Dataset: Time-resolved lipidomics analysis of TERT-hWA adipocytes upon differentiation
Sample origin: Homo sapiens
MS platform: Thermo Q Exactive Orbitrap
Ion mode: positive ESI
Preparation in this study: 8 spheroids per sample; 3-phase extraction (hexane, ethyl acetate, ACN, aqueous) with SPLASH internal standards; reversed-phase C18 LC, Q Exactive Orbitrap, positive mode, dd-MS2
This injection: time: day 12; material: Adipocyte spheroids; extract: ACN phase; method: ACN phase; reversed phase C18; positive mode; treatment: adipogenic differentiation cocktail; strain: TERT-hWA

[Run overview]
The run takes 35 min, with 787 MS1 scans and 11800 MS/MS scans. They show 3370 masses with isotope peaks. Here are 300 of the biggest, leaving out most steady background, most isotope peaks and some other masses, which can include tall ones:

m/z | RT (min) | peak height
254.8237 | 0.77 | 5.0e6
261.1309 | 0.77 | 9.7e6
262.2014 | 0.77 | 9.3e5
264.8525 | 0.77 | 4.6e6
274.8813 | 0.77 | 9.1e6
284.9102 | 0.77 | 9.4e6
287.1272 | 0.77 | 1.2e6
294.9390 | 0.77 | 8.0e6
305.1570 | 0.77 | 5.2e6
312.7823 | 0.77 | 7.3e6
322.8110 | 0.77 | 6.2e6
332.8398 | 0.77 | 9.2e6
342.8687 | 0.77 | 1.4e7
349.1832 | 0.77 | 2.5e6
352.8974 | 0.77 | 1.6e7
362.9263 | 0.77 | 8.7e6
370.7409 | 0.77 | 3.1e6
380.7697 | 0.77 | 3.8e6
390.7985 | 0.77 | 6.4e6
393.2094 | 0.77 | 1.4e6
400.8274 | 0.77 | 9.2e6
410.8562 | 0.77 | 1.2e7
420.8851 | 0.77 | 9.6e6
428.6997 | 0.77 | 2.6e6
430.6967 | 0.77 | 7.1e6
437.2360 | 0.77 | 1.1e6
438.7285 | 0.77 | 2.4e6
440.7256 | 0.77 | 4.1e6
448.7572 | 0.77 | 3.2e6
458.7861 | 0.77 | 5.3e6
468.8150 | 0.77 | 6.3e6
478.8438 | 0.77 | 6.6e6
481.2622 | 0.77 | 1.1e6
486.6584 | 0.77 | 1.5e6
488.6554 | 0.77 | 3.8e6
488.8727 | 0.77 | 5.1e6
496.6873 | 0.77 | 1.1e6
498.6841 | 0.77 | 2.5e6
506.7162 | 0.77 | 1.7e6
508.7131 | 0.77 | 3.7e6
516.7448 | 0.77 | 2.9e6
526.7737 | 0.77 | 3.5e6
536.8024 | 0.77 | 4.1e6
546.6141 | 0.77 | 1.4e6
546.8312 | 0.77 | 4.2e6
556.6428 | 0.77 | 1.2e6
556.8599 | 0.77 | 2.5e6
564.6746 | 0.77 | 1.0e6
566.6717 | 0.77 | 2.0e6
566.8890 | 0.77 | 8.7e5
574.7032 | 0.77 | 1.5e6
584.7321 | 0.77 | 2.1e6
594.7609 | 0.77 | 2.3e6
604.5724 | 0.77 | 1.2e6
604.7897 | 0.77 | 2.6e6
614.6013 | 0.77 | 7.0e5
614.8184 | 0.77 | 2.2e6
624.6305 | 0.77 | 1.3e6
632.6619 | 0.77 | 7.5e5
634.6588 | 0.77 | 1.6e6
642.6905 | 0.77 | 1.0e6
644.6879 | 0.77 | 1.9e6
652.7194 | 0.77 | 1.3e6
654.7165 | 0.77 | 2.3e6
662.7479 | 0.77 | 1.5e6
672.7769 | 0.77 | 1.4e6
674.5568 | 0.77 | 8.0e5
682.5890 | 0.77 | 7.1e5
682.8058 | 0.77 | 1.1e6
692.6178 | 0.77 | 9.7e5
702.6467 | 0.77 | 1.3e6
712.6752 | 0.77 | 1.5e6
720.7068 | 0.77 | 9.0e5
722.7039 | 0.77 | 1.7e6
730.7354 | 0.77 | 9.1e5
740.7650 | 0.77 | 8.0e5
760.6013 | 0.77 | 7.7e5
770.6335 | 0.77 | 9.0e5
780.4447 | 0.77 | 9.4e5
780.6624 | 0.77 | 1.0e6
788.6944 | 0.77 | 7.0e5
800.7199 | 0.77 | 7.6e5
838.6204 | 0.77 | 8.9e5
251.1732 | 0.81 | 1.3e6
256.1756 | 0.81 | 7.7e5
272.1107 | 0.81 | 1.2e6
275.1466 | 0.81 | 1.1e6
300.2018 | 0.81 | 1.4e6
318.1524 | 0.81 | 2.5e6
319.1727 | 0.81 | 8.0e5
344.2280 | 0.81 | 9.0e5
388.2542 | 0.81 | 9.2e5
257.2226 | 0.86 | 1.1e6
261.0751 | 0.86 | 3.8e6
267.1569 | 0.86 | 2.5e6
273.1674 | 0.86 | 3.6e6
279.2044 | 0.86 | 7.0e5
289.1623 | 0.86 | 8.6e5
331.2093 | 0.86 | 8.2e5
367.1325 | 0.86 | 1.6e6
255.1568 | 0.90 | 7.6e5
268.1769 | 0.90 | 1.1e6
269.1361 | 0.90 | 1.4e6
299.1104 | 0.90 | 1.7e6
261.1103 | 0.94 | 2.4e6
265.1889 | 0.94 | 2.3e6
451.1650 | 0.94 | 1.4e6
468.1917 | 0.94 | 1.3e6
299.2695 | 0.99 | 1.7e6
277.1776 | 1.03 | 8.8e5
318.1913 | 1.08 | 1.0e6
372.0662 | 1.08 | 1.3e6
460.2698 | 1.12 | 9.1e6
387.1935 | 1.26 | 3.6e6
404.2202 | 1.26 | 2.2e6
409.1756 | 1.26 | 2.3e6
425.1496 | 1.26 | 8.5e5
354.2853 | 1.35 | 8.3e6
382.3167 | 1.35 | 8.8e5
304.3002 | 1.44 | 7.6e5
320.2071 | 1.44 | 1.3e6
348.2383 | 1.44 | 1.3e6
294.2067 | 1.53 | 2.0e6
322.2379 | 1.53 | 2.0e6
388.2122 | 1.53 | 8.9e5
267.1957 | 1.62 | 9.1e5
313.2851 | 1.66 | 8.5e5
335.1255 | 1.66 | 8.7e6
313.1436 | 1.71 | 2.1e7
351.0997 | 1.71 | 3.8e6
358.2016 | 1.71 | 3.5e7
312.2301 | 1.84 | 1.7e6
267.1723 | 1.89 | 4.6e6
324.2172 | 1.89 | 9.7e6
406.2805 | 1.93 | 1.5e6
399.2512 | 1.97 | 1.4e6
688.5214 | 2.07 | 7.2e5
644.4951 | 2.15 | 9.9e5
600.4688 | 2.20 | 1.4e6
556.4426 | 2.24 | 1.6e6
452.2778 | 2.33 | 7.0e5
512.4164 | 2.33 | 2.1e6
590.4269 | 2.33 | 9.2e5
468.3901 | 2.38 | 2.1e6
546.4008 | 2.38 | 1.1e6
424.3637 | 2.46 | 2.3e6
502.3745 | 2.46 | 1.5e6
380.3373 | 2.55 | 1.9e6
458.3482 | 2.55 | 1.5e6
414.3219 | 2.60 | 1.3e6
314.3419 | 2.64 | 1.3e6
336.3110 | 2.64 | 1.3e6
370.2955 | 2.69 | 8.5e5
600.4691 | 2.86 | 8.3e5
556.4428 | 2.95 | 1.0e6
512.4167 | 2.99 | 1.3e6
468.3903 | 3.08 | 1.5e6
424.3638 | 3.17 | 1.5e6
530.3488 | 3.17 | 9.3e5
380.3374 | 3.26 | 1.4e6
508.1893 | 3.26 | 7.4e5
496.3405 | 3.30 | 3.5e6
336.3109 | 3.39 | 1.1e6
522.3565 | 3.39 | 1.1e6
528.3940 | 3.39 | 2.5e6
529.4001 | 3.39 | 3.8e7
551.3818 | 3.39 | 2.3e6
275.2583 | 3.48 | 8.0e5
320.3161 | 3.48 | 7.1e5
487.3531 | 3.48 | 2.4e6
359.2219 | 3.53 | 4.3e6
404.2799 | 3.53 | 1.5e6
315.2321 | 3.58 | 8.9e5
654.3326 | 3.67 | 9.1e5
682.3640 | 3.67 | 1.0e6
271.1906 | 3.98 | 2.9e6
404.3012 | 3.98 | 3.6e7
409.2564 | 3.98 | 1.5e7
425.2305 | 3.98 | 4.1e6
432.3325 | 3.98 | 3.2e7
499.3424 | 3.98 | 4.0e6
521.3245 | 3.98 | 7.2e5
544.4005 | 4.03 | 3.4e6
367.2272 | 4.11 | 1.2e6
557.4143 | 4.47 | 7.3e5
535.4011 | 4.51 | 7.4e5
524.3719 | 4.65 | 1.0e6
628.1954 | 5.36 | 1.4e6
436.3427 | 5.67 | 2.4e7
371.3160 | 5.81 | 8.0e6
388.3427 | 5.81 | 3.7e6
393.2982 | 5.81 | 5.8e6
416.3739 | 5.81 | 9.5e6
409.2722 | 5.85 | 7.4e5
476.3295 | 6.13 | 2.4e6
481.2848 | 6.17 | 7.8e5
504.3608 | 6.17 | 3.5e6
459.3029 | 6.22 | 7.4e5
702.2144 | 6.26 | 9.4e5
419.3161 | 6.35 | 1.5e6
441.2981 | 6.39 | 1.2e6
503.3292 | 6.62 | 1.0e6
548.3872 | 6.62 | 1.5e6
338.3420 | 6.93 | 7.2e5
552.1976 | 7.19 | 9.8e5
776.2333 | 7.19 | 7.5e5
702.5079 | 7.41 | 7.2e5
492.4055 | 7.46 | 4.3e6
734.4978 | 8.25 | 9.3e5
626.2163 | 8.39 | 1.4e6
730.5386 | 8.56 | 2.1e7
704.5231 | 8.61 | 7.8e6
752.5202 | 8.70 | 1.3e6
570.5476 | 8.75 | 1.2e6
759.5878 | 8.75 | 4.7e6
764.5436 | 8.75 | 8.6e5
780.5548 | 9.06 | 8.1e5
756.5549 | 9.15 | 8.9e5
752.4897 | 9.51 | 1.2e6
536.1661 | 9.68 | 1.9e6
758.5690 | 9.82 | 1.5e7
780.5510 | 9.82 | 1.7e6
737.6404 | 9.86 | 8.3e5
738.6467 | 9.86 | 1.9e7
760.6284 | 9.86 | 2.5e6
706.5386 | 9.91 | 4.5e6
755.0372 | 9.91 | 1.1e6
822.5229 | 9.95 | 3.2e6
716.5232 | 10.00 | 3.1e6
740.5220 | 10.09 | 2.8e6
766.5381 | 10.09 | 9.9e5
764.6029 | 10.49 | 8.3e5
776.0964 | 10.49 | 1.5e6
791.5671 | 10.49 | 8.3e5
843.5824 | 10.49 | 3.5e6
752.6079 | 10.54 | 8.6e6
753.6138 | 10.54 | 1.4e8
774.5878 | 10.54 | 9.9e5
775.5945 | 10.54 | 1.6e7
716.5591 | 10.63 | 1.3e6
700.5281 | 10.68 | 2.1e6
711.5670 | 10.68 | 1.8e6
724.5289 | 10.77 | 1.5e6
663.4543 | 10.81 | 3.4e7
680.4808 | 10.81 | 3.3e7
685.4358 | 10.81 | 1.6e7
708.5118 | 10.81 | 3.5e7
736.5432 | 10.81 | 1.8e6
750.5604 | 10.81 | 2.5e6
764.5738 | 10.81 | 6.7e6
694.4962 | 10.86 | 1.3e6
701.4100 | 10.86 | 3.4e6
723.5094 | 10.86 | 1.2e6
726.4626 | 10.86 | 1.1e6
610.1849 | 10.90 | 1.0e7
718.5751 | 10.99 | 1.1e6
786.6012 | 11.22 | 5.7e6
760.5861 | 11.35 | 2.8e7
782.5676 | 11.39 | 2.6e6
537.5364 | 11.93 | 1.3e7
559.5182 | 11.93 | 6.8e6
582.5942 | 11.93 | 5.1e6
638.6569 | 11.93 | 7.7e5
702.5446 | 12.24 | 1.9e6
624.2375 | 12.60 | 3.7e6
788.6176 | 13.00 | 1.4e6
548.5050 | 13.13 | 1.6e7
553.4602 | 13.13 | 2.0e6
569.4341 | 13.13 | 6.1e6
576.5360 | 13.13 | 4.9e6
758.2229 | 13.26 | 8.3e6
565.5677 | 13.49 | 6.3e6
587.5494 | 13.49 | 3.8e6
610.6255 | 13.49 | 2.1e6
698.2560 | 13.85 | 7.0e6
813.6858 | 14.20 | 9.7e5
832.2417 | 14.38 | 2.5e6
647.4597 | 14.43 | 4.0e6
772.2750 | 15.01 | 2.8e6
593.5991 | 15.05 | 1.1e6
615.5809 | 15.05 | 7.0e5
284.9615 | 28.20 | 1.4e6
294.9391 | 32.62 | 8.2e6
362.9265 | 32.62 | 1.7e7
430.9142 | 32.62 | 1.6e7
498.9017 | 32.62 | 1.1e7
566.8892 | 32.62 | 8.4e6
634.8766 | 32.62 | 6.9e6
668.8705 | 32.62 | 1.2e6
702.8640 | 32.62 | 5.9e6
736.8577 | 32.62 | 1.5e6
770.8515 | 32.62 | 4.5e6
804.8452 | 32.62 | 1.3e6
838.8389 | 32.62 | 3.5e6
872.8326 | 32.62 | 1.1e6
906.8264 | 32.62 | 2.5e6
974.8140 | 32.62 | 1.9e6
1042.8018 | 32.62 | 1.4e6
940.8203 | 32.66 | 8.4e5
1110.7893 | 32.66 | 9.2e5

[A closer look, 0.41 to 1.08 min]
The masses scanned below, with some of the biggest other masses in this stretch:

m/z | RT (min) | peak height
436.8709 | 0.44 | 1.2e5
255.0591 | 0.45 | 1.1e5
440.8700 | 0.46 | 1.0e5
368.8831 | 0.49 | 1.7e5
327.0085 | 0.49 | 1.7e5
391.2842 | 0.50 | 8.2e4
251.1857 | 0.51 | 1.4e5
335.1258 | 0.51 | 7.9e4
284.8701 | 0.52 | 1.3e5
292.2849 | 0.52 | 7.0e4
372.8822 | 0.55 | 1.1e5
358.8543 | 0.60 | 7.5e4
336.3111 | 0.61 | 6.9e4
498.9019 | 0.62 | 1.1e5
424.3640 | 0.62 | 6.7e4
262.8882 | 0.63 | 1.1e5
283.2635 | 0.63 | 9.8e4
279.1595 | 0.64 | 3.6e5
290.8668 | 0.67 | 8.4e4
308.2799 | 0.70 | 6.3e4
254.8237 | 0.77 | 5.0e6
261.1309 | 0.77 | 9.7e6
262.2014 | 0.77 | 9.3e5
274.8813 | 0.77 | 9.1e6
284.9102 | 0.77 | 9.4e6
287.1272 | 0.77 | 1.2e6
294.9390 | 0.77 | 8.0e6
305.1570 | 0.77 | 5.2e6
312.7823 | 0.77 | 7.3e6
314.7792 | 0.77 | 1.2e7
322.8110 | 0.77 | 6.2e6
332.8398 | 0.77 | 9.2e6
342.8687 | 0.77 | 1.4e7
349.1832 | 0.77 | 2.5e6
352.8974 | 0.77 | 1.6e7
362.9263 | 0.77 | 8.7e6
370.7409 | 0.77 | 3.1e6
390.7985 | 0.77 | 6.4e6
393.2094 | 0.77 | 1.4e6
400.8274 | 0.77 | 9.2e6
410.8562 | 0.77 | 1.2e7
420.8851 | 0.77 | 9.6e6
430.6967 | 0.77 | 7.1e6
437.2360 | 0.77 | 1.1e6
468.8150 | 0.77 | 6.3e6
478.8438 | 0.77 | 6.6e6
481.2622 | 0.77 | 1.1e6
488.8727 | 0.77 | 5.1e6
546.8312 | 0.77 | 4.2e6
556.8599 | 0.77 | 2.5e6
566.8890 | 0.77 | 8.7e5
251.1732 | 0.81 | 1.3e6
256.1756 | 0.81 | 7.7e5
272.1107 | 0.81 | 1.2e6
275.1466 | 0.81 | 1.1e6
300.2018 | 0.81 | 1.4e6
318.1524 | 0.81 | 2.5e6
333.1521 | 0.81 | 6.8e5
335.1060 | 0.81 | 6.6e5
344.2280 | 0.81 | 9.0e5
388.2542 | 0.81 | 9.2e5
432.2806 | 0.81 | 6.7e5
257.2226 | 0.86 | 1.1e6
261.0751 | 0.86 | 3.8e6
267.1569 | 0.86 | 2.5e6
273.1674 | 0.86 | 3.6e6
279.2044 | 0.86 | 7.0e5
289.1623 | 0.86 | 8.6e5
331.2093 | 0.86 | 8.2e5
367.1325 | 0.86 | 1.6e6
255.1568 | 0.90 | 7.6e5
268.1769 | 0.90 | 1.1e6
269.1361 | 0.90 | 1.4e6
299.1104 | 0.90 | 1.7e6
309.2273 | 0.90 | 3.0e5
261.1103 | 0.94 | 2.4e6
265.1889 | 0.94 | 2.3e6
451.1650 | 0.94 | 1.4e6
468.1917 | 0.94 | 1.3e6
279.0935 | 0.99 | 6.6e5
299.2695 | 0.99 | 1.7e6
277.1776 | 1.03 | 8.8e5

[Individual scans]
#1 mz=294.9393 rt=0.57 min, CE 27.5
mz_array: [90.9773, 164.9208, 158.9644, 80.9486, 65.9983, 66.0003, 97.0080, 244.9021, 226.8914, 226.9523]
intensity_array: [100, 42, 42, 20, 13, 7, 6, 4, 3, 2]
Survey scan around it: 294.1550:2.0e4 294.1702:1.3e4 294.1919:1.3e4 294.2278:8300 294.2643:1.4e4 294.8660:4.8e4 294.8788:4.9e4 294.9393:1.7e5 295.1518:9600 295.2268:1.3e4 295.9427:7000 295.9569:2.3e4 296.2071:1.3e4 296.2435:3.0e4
Likely salt cluster ion. Confidence 0.80.

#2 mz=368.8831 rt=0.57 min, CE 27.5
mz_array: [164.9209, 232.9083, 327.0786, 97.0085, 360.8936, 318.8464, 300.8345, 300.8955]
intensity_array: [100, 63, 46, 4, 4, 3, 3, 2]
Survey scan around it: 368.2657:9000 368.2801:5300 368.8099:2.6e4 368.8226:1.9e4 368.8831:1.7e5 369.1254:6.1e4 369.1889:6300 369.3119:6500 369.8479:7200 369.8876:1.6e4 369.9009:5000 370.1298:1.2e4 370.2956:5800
Likely inorganic or metal-containing ion. Confidence 0.80.

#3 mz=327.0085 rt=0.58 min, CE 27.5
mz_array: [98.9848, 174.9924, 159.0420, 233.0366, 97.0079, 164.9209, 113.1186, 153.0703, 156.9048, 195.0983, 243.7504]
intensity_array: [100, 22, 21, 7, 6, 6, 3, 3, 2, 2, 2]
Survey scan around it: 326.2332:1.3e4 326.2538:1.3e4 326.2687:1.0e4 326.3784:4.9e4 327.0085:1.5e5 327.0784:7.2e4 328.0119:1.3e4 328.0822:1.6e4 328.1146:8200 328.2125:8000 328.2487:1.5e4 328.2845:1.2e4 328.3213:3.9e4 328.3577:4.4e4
Best ion formula, uncertain: C9H19Cl3O4P+.

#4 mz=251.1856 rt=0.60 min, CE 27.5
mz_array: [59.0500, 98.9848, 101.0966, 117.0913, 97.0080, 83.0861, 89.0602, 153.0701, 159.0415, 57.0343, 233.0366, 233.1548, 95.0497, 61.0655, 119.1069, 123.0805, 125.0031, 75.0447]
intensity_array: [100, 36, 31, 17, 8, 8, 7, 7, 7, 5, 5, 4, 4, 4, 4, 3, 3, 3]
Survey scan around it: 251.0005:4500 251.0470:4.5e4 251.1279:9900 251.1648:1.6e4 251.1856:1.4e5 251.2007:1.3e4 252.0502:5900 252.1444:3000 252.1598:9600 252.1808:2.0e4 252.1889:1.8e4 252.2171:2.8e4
Likely formula C12H26O5 ([M+H]+, ion C12H27O5+). Confidence 0.97. Class: Organooxygen compounds.
Fragment ions: 117.0913 C6H13O2+ | 101.0966 C6H13O+ | 95.0497 C6H7O+ | 89.0602 C4H9O2+ | 83.0861 C6H11+ | 59.0500 C3H7O+ | 57.0343 C3H5O+
Possible structures for C12H26O5 [M+H]+ (probability): 0.31 Tetrapropylene glycol, CC(O)COC(C)COC(C)COC(C)CO | 0.06 1-[2-[2-(2-hydroxypropoxy)propoxy]propoxy]propan-2-ol, CC(O)COCC(C)OCC(C)OCC(C)O | 0.05 3-[3-[3-(3-hydroxypropoxy)propoxy]propoxy]propan-1-ol, OCCCOCCCOCCCOCCCO | 0.03 CC(O)COC(C)COCC(C)OCC(C)O | 0.55 other

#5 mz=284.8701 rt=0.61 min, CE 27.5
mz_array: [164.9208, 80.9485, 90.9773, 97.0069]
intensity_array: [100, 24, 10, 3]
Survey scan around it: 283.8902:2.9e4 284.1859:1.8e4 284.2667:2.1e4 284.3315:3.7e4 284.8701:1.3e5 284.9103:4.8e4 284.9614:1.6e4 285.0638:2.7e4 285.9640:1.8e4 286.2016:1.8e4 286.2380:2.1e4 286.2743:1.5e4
Likely inorganic or metal-containing ion. Confidence 0.80. The spectrum may be mixed.

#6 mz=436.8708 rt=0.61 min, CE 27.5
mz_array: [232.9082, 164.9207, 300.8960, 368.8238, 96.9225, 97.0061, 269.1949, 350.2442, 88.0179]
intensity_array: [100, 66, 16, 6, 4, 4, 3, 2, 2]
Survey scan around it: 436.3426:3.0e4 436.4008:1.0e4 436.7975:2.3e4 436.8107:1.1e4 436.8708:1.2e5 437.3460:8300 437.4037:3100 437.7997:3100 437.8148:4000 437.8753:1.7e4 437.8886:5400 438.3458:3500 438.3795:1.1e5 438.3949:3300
Likely inorganic or metal-containing ion. Confidence 0.80.

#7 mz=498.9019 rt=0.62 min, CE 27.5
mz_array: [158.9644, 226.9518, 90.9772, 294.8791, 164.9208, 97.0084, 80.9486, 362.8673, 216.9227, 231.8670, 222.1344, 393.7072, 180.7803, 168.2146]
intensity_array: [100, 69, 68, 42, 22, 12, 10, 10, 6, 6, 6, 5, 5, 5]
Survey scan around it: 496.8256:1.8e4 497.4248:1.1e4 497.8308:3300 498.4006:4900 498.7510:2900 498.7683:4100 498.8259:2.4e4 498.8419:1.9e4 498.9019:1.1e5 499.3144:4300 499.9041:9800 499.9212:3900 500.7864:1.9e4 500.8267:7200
Likely salt cluster ion. Confidence 0.80.

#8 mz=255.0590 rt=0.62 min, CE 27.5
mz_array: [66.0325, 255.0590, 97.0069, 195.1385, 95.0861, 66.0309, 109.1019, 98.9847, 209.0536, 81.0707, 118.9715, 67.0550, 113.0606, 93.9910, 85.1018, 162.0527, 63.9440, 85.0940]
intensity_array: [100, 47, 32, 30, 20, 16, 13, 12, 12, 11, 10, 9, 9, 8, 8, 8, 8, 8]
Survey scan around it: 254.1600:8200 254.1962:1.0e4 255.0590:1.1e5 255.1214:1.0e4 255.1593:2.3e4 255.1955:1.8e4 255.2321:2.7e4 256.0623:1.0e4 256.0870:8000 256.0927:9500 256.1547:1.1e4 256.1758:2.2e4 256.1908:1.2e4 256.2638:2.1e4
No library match. No formula scored well. Mass differences fit CH2O2 to 209.0536.

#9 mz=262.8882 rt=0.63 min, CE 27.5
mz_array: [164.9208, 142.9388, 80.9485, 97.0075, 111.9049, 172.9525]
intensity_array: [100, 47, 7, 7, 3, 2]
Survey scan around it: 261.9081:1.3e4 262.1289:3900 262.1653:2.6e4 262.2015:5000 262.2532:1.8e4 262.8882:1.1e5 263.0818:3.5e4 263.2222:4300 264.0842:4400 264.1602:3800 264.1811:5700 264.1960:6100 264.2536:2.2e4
Likely inorganic or metal-containing ion. Confidence 0.80.

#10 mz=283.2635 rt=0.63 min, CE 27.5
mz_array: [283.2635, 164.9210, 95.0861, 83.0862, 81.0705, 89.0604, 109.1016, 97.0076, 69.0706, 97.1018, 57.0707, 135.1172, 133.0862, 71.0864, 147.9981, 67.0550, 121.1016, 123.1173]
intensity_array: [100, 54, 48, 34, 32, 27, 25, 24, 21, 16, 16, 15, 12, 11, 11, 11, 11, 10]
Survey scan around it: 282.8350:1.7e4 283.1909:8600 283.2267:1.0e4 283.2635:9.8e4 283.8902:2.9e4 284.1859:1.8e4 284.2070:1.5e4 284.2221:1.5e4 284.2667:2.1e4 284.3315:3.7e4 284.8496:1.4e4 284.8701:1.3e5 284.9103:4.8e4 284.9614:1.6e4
Likely formula C18H34O2 ([M+H]+, ion C18H35O2+). Confidence 0.90.
Fragment ions: 283.2635 precursor | 135.1172 C10H15+ | 123.1173 C9H15+ | 121.1016 C9H13+ | 109.1016 C8H13+ | 97.1018 C7H13+ | 95.0861 C7H11+ | 83.0862 C6H11+ | 81.0705 C6H9+ | 71.0864 C5H11+ | 69.0706 C5H9+ | 67.0550 C5H7+ | 57.0707 C4H9+

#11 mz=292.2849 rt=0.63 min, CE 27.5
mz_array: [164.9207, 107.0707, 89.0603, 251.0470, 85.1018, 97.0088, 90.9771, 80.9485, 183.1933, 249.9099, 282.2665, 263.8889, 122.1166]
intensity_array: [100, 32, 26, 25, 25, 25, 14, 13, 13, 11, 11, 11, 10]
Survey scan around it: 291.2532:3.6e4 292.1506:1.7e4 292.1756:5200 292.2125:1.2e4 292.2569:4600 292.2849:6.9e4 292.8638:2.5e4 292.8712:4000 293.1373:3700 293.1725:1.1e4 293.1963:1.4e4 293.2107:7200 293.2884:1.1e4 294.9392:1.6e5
Best ion formula, uncertain: C16H38NO3+. Some main peaks are unassigned, so the spectrum may be mixed.

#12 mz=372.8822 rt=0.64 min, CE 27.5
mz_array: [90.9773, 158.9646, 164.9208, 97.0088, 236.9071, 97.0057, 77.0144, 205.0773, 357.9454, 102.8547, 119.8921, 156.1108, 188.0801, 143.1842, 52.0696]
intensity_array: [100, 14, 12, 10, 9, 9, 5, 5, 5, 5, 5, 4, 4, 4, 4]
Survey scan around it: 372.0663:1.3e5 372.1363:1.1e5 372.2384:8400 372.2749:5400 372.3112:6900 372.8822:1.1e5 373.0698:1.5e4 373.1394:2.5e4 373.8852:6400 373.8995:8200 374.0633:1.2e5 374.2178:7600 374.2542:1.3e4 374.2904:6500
Likely inorganic or metal-containing ion. Confidence 0.80.

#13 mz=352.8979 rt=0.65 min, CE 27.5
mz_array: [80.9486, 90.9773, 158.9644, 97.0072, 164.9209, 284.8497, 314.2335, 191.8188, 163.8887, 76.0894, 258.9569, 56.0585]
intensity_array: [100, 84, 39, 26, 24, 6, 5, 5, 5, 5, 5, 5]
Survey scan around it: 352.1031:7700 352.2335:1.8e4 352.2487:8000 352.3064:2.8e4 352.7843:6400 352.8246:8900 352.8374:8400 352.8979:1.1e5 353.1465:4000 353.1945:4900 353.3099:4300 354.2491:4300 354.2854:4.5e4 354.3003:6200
Likely inorganic or metal-containing ion. Confidence 0.80.

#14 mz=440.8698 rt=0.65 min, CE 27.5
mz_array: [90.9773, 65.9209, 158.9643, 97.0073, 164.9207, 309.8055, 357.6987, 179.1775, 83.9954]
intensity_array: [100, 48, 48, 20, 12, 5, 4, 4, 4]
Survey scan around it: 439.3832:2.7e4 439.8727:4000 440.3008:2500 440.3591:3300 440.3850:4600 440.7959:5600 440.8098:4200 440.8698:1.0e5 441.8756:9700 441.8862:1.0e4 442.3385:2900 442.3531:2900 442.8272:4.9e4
Likely inorganic or metal-containing ion. Confidence 0.80.

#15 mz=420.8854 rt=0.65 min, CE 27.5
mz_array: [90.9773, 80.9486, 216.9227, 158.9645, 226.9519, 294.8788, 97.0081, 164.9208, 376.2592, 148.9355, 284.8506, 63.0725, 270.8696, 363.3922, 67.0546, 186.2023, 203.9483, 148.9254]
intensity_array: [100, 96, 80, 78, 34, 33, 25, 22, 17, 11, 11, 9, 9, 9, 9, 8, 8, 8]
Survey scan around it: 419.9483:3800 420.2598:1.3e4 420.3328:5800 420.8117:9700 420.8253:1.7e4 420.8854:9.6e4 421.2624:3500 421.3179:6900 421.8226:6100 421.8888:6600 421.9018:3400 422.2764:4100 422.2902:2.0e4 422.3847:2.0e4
Likely inorganic or metal-containing ion. Confidence 0.80.

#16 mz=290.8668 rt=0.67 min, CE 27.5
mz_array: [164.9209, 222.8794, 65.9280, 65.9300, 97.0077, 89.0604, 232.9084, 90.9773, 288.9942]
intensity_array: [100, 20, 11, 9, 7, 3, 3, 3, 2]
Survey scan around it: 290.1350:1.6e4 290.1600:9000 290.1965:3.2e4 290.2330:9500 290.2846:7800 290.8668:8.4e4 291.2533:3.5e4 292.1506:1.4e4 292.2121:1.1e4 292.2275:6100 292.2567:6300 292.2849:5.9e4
Likely inorganic or metal-containing ion. Confidence 0.80.

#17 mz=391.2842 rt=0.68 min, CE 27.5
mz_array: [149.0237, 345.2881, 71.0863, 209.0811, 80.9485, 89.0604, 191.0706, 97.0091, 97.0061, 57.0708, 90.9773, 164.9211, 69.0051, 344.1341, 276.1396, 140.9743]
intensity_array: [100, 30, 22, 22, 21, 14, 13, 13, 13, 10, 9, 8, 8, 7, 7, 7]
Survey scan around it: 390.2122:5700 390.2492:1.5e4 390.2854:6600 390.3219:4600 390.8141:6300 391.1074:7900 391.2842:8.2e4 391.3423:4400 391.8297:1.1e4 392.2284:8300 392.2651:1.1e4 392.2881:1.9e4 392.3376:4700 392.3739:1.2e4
Best ion formula, uncertain: C24H39O4+. Confidence 0.60.
Fragment ions: 209.0811 C11H13O4+ | 191.0706 C11H11O3+ | 149.0237 C8H5O3+ | 71.0863 C5H11+ | 57.0708 C4H9+

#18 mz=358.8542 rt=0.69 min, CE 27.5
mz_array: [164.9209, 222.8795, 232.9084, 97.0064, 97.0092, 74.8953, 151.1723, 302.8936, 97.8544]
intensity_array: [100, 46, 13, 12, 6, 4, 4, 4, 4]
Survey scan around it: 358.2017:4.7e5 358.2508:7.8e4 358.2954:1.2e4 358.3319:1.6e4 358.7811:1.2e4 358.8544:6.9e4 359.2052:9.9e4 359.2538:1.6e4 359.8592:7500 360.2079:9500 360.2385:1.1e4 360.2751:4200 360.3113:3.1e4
Likely inorganic or metal-containing ion. Confidence 0.80. The spectrum may be mixed.

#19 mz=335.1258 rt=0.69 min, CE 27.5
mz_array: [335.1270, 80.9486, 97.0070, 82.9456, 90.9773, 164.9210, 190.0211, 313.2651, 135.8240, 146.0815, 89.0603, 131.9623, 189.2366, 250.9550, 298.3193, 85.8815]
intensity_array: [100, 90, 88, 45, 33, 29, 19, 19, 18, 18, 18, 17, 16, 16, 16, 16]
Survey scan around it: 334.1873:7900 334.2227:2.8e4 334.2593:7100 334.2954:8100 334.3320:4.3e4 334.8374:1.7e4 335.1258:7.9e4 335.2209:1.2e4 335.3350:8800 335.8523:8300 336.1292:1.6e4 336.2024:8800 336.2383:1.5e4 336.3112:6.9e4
Ion formula C19H20NaO4+; adduct and structure open. This ion alone may not settle the call. Some main peaks are unassigned, so the spectrum may be mixed.

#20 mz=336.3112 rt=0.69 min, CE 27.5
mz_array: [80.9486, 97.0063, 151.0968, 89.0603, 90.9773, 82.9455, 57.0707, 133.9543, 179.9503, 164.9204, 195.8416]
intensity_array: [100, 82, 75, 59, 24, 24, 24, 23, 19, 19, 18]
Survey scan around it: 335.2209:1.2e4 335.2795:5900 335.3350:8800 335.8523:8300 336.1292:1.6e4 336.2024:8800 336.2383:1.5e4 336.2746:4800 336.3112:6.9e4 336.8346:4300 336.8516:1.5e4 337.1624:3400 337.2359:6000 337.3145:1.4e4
Ion formula C18H42NO4+; adduct and structure open. Some main peaks are unassigned, so the spectrum may be mixed.

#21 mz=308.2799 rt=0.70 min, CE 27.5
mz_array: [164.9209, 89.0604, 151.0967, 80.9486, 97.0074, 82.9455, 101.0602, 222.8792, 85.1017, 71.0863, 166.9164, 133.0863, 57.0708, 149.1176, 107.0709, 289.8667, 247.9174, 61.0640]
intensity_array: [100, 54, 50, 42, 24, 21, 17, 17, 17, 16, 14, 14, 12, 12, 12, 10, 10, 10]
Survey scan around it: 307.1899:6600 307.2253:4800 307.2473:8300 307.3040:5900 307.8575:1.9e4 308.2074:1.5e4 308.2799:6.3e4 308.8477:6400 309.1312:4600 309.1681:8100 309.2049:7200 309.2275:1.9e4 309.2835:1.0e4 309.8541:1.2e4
Likely formula C16H34O4 ([M+NH4]+, ion C16H38NO4+). Some main peaks are unassigned, so the spectrum may be mixed.

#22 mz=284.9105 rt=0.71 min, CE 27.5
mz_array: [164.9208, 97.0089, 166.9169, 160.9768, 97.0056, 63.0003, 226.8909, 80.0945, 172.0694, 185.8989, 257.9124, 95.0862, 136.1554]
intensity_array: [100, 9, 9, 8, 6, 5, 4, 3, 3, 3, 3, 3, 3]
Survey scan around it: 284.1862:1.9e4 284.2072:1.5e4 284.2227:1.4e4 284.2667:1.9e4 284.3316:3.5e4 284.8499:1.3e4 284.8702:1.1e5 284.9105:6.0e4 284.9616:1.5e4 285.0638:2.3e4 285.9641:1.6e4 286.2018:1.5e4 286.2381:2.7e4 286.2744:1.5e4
Likely inorganic or metal-containing ion. Confidence 0.80. The spectrum may be mixed.

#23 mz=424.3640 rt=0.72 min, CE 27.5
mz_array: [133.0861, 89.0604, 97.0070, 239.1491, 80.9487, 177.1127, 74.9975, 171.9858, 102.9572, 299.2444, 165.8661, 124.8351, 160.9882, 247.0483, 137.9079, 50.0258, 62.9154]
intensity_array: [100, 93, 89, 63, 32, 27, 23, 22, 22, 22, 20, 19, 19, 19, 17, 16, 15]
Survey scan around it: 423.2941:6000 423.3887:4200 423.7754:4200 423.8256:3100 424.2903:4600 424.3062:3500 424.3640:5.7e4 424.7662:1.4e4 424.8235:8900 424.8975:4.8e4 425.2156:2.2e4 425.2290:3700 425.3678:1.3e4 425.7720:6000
[M+NH4]+ of C22H46O6; probably Laureth-5, CCCCCCCCCCCCOCCOCCOCCOCCOCCO or a near isomer. Some main peaks are unassigned, so the spectrum may be mixed.

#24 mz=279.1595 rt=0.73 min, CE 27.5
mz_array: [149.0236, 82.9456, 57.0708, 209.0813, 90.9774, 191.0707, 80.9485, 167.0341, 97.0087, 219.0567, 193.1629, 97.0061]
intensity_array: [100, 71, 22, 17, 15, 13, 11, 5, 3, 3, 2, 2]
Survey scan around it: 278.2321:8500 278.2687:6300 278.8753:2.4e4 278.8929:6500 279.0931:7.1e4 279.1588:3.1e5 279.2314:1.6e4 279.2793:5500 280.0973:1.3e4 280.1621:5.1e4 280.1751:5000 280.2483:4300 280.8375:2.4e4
Ion formula C16H23O4+; adduct and structure open. Confidence 0.96.
Fragment ions: 209.0813 C11H13O4+ loss of C5H10 | 191.0707 C11H11O3+ loss of C5H12O | 167.0341 C8H7O4+ | 149.0236 C8H5O3+ | 57.0708 C4H9+
Possible structures for C16H22O4 [M+H]+ (probability): 0.13 Diisobutyl phthalate, CC(C)COC(=O)c1ccccc1C(=O)OCC(C)C | 0.03 O=C1CCC2(CC1)OOC1(O2)C2CC3CC(C2)CC1C3 | 0.84 other

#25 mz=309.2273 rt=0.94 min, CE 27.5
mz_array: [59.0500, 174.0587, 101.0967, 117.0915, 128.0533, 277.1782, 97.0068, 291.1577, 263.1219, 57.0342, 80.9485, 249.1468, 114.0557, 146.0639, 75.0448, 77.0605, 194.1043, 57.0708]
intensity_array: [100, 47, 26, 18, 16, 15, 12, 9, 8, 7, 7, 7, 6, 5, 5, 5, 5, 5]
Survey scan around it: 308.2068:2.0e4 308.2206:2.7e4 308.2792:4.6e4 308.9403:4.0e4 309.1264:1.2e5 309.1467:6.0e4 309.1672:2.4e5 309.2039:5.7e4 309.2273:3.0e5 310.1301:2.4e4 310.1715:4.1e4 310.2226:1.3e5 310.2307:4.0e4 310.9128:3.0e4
Likely formula C15H32O6 ([M+H]+, ion C15H33O6+). Confidence 0.98.
Fragment ions: 117.0915 C6H13O2+ | 101.0967 C6H13O+ | 77.0605 C3H9O2+ | 75.0448 C3H7O2+ | 59.0500 C3H7O+ | 57.0708 C4H9+ | 57.0342 C3H5O+

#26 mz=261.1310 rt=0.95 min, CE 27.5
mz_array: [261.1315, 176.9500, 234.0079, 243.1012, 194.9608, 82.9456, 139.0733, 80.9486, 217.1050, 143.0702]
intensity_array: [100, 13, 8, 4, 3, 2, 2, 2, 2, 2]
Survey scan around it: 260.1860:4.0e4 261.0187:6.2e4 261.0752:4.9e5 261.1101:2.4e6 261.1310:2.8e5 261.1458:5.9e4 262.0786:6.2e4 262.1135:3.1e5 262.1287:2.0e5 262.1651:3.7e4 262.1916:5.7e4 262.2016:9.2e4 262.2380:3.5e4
Best ion formula, uncertain: C10H22NaO6+. This scan alone may not settle the call. The spectrum may be mixed.

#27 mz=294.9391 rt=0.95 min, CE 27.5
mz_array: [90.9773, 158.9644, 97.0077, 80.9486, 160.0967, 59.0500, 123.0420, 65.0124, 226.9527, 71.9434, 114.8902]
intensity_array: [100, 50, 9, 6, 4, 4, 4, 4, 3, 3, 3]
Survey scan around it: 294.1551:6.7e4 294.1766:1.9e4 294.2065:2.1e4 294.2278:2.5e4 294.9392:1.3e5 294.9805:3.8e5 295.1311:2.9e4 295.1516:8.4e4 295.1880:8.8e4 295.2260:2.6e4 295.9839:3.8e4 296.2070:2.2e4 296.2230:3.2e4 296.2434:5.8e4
Likely salt cluster ion. Confidence 0.80. The spectrum may be mixed.

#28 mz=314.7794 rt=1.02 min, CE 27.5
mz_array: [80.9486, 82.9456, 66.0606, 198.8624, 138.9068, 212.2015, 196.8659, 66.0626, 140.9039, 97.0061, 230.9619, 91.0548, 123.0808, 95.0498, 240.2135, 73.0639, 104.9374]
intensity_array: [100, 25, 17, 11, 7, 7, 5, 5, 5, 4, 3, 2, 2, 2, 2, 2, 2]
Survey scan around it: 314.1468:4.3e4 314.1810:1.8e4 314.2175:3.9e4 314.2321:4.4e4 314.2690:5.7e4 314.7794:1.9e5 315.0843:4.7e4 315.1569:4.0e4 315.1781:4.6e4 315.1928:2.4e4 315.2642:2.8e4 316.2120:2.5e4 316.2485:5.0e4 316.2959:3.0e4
Likely inorganic or metal-containing ion. Confidence 0.80. The spectrum may be mixed.

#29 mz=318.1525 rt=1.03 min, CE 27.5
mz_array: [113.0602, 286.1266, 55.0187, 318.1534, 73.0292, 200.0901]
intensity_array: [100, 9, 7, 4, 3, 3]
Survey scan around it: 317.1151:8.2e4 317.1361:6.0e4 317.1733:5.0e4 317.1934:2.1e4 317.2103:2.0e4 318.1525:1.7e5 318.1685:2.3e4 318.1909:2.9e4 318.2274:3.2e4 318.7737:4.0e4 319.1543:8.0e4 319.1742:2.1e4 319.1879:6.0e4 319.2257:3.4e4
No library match. No formula scored well. Small ions: 113.0602 C6H9O2+.

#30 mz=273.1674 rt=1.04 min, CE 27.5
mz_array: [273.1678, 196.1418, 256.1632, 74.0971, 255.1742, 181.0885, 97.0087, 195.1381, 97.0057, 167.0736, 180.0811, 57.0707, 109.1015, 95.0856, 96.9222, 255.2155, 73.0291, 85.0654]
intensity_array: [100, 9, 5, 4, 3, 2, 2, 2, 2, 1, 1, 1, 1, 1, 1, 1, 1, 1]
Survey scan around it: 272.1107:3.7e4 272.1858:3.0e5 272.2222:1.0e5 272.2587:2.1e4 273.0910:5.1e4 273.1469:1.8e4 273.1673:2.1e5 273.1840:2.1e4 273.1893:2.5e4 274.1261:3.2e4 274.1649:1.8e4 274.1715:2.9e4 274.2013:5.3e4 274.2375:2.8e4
Ion formula C12H26NaO5+; adduct and structure open. This ion alone may not settle the call.

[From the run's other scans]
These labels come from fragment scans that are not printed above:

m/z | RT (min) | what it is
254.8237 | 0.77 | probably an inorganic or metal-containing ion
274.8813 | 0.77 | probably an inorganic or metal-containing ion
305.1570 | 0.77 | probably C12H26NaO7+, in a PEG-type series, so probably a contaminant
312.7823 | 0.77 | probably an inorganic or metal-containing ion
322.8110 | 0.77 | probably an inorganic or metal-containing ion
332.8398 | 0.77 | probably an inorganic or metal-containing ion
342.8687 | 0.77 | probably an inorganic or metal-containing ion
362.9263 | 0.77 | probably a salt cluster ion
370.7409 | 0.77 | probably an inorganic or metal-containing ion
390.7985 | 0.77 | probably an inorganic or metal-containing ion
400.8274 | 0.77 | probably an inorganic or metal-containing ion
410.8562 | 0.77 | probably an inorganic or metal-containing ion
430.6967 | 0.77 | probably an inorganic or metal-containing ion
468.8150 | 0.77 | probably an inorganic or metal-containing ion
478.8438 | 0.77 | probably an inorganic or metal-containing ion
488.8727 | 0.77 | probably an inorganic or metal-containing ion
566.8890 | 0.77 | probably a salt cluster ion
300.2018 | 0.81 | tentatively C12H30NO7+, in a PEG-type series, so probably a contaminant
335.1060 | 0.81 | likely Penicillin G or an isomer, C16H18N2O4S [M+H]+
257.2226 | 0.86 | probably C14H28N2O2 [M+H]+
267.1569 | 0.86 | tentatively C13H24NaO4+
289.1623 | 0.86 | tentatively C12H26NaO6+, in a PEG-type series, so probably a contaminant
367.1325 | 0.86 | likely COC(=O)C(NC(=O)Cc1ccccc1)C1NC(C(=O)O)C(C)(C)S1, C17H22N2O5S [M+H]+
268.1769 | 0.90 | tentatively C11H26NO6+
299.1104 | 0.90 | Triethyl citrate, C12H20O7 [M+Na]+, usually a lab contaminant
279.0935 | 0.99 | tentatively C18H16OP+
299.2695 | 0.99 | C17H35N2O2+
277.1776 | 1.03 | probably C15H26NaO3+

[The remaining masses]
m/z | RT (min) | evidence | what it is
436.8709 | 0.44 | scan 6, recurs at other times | probably an inorganic or metal-containing ion (perhaps background, or a peak's tail)
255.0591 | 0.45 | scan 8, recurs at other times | unknown (perhaps background, or a peak's tail)
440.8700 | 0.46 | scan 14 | probably an inorganic or metal-containing ion
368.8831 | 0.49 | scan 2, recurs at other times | probably an inorganic or metal-containing ion (perhaps background, or a peak's tail)
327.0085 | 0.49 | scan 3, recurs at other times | tentatively C9H19Cl3O4P+ (perhaps background, or a peak's tail)
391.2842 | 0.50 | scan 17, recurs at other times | tentatively C24H39O4+ (perhaps background, or a peak's tail)
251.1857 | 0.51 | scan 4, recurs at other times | probably C12H26O5 [M+H]+ (perhaps background, or a peak's tail)
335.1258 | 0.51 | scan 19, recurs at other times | probably C19H20NaO4+ (the spectrum may be mixed) (perhaps background, or a peak's tail)
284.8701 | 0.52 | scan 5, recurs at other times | probably an inorganic or metal-containing ion (perhaps background, or a peak's tail)
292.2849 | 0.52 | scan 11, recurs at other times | tentatively C16H38NO3+ (the spectrum may be mixed) (perhaps background, or a peak's tail)
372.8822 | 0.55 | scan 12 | probably an inorganic or metal-containing ion
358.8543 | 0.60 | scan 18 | probably an inorganic or metal-containing ion
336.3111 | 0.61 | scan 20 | probably C18H42NO4+ (the spectrum may be mixed)
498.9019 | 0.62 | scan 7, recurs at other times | probably a salt cluster ion (perhaps background, or a peak's tail)
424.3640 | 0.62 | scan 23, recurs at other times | likely Laureth-5 or an isomer, C22H46O6 [M+NH4]+ (the spectrum may be mixed), usually a lab contaminant (perhaps background, or a peak's tail)
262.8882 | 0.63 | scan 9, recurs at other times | probably an inorganic or metal-containing ion (perhaps background, or a peak's tail)
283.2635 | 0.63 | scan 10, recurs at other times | probably C18H34O2 [M+H]+ (perhaps background, or a peak's tail)
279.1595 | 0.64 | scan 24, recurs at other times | C16H23O4+ (perhaps background, or a peak's tail)
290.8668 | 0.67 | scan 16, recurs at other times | probably an inorganic or metal-containing ion (perhaps background, or a peak's tail)
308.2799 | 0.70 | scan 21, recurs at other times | probably C16H34O4 [M+NH4]+ (the spectrum may be mixed) (perhaps background, or a peak's tail)
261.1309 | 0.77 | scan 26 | tentatively C10H22NaO6+ (the spectrum may be mixed), in a PEG-type series, so probably a contaminant
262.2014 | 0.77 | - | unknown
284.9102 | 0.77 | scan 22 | probably an inorganic or metal-containing ion
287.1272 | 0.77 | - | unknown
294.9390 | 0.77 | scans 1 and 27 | probably a salt cluster ion
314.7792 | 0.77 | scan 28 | probably an inorganic or metal-containing ion
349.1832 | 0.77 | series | likely an ethoxylated polymer, in a series with steps of C2H4O
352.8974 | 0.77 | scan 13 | probably an inorganic or metal-containing ion
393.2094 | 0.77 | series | likely an ethoxylated polymer, in a series with steps of C2H4O
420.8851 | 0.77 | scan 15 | probably an inorganic or metal-containing ion
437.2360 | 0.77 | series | likely an ethoxylated polymer, in a series with steps of C2H4O
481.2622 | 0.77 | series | likely an ethoxylated polymer, in a series with steps of C2H4O
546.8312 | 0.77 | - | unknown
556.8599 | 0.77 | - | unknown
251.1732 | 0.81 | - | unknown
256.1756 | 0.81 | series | likely an ethoxylated polymer, in a series with steps of C2H4O
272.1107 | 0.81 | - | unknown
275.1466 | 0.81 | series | likely an ethoxylated polymer, in a series with steps of C2H4O
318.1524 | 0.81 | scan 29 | unknown
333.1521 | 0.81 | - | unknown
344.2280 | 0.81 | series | likely an ethoxylated polymer, in a series with steps of C2H4O
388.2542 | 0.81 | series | likely an ethoxylated polymer, in a series with steps of C2H4O
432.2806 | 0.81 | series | likely an ethoxylated polymer, in a series with steps of C2H4O
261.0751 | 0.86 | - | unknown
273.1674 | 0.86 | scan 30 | probably C12H26NaO5+
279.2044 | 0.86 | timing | probably [M+Na]+ of the molecule that gives 257.2226 (C14H28N2O2)
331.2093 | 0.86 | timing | probably [M+Na]+ of the molecule that gives 309.2273 (C15H32O6)
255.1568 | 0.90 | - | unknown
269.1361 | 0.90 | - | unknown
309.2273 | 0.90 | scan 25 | probably C15H32O6 [M+H]+
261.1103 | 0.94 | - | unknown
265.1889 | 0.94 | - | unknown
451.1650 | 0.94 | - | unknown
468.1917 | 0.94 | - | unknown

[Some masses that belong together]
- At 0.86 min, 2 masses probably come from one molecule, C14H28N2O2: 257.2226 [M+H]+ and 279.2044 [M+Na]+.
- At 0.90 min, 2 masses probably come from one molecule, C15H32O6: 309.2273 [M+H]+ and 331.2093 [M+Na]+.